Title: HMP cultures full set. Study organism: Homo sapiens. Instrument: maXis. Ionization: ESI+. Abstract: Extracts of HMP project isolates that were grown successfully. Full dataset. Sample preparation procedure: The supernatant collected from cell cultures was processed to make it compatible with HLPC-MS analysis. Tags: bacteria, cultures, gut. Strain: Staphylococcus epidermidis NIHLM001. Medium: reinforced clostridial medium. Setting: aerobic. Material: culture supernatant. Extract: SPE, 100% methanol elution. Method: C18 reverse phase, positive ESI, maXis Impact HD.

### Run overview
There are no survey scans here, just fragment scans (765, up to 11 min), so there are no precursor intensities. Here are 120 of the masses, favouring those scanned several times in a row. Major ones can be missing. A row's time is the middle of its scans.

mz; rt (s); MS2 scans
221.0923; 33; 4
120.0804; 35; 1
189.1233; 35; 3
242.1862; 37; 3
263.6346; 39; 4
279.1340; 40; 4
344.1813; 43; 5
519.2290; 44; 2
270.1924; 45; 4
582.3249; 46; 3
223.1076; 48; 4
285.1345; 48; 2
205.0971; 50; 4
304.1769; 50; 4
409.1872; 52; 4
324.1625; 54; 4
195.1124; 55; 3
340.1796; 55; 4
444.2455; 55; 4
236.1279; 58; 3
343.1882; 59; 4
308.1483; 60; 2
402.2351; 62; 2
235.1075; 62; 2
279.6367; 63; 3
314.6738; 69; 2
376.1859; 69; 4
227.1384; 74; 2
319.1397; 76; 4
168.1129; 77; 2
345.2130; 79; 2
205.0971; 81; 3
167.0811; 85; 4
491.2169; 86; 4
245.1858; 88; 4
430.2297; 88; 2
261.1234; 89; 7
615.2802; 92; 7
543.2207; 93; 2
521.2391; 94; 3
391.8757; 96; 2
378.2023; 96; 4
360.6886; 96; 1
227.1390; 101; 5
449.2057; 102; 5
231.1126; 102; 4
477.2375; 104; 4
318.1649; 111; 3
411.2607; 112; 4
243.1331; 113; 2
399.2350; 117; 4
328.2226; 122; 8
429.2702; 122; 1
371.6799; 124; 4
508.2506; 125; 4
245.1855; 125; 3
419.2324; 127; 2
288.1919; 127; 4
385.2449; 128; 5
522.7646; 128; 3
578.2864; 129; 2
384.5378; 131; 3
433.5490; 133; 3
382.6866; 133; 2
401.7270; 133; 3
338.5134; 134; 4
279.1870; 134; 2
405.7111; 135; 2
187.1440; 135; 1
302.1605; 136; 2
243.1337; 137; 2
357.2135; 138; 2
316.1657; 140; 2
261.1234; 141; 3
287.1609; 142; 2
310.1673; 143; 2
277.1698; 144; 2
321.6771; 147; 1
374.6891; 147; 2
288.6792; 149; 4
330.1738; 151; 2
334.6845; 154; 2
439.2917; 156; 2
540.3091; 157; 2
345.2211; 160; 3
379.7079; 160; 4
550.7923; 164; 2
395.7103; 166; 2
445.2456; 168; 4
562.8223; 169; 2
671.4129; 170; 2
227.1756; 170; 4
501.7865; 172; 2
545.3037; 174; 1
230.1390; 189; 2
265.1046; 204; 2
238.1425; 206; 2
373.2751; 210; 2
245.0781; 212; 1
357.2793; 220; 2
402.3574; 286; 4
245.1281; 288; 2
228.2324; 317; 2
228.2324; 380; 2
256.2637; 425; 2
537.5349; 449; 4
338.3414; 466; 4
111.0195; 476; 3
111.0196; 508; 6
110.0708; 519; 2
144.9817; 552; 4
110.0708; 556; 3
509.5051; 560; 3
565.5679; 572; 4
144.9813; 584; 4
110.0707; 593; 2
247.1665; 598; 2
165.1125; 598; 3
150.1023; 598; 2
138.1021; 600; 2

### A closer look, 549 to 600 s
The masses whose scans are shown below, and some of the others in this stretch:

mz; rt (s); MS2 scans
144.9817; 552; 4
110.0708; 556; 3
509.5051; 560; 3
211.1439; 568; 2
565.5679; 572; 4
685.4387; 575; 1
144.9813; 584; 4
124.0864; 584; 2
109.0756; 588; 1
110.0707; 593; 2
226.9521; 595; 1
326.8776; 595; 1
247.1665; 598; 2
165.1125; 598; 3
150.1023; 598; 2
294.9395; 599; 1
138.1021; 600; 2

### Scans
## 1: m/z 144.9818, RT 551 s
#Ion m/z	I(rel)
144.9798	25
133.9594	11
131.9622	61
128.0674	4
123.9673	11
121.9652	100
Reads as inorganic or metal-containing ion. Confidence 0.80.

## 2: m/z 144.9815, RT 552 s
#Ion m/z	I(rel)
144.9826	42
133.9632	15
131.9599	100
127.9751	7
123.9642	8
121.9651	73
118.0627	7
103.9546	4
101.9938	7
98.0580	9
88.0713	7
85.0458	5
Reads as inorganic or metal-containing ion. Confidence 0.80.

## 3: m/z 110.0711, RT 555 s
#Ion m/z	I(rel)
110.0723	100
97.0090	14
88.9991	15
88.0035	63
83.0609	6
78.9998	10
C5H8N3+; most likely C5H7N3 as [M+H]+. No structure assigned.

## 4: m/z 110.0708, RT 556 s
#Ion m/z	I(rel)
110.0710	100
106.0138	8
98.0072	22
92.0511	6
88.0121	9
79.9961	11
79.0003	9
Tentative composition C5H8N3+.

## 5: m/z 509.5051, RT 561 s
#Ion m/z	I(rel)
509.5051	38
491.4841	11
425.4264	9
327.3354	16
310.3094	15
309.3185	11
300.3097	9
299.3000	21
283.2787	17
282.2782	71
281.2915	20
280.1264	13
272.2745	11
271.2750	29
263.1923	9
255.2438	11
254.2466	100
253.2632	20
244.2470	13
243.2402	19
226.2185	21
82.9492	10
C32H65N2O2+; most likely C32H64N2O2 as [M+H]+. No structure assigned. A better scan would help confirm this. Confidence 0.89.
Peaks:
  509.5051: C32H65N2O2+ (precursor)
  327.3354: C20H43N2O+
  310.3094: C20H40NO+
  282.2782: C18H36NO+
  271.2750: C16H35N2O+
  255.2438: C15H31N2O+
  254.2466: C16H32NO+
  253.2632: C16H33N2+
Chance of each structure for C32H64N2O2 [M+H]+:
  N-[2-(tetradecanoylamino)ethyl]hexadecanamide, CCCCCCCCCCCCCCCC(=O)NCCNC(=O)CCCCCCCCCCCCC (0.45)
  none of these (0.55)

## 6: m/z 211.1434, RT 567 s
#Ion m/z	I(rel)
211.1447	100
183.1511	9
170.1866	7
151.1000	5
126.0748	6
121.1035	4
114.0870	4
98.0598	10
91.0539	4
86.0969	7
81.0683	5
[M+H]+ of C11H18N2O2; a weak lead is Cyclo(proline-leucine), CC(C)CC1NC(=O)C2CCCN2C1=O or something close to it.

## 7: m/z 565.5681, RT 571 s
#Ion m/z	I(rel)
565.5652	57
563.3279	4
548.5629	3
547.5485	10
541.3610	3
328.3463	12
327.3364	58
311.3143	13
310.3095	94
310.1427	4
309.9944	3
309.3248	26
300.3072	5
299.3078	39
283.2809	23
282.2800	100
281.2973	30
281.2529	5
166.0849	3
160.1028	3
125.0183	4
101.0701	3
[M+H]+ of C36H72N2O2; probably N-[2-(hexadecanoylamino)ethyl]octadecanamide, CCCCCCCCCCCCCCCCCC(=O)NCCNC(=O)CCCCCCCCCCCCCCC or a near isomer. Confidence 0.72.
Peaks:
  565.5652: C36H73N2O2+ (precursor)
  327.3364: C20H43N2O+
  310.3095: C20H40NO+
  309.3248: C20H41N2+
  282.2800: C18H36NO+

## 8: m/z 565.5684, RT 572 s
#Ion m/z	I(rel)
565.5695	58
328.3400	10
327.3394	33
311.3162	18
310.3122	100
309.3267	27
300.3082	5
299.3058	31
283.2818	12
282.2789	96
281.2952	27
Ion formula C36H73N2O2+; adduct and structure open. A better scan would help confirm this. Confidence 0.97.
Peaks:
  565.5695: C36H73N2O2+ (precursor)
  309.3267: C20H41N2+
  299.3058: C18H39N2O+
  282.2789: C18H36NO+
  281.2952: C18H37N2+

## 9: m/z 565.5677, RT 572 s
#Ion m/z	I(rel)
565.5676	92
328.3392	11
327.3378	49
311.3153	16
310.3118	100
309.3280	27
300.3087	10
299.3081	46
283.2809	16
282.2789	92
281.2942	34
[M+H]+ of C36H72N2O2; probably N-[2-(hexadecanoylamino)ethyl]octadecanamide, CCCCCCCCCCCCCCCCCC(=O)NCCNC(=O)CCCCCCCCCCCCCCC or a near isomer. Confidence 0.73.
Peaks:
  565.5676: C36H73N2O2+ (precursor)
  327.3378: C20H43N2O+
  310.3118: C20H40NO+
  282.2789: C18H36NO+
  281.2942: C18H37N2+

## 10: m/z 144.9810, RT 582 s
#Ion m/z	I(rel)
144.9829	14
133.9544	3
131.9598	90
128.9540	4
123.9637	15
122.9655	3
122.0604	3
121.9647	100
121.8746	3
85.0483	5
Reads as inorganic or metal-containing ion. Confidence 0.80.

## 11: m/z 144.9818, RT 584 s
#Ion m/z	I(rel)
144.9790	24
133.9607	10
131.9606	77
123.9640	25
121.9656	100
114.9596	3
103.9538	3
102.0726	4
Reads as inorganic or metal-containing ion. Confidence 0.80.

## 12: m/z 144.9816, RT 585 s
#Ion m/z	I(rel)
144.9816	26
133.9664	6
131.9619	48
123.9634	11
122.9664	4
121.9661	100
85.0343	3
Reads as inorganic or metal-containing ion. Confidence 0.80.

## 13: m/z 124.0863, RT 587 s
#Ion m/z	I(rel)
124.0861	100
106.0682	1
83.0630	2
Ion formula C6H10N3+; adduct and structure open. A better scan would help confirm this.

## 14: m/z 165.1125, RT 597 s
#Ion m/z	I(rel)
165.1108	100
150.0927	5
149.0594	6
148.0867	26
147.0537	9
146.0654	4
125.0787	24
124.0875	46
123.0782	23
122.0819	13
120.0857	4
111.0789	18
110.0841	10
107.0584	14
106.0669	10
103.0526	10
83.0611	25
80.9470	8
The ion at 83.0611 would be the monomer if this is a proton-bound dimer. Candidate ion formulas, none certain: C8H13N4+, score 0.85. Top candidate: [M+H]+ of C8H12N4. Under C8H13N4+: assigned product ions: 148.0867 C8H10N3+, 124.0875 C6H10N3+, 83.0611 C4H7N2+. Neutral losses: NH3 to 148.0867.

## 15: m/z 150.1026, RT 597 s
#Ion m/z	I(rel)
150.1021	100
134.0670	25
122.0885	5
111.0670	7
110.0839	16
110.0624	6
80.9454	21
Tentative composition C8H12N3+. A better scan would help confirm this.

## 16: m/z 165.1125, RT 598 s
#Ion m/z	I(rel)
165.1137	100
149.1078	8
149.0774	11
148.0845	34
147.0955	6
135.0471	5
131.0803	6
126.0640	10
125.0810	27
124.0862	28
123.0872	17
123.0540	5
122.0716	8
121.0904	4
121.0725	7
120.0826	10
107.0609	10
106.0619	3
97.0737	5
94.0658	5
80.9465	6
Tentative composition C8H13N4+. A better scan would help confirm this.

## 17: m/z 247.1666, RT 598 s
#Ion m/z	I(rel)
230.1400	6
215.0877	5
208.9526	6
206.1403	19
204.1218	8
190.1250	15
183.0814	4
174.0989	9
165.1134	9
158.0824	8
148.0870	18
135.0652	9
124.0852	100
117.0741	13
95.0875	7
Tentative composition C12H19N6+. A better scan would help confirm this. Much of the strong signal is not assigned to this ion.

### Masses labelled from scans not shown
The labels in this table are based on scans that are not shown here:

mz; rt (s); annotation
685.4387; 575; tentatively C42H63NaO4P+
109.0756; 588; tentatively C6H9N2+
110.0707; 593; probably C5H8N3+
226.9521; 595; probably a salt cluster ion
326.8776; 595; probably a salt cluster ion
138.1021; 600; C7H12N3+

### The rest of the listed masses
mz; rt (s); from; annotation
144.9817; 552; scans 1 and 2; probably an inorganic or metal-containing ion
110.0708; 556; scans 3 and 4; probably C5H7N3 [M+H]+
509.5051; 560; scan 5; probably C32H64N2O2 [M+H]+
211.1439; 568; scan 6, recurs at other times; tentatively Cyclo(proline-leucine) or an isomer, C11H18N2O2 [M+H]+ (perhaps background, or a peak's tail)
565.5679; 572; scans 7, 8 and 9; likely N-[2-(hexadecanoylamino)ethyl]octadecanamide or an isomer, C36H72N2O2 [M+H]+, usually a lab contaminant
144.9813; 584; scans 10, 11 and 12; probably an inorganic or metal-containing ion
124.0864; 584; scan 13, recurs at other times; probably C6H10N3+ (perhaps background, or a peak's tail)
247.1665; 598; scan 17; tentatively C12H19N6+ (the spectrum may be mixed)
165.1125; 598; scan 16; tentatively C8H13N4+
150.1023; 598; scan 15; tentatively C8H12N3+
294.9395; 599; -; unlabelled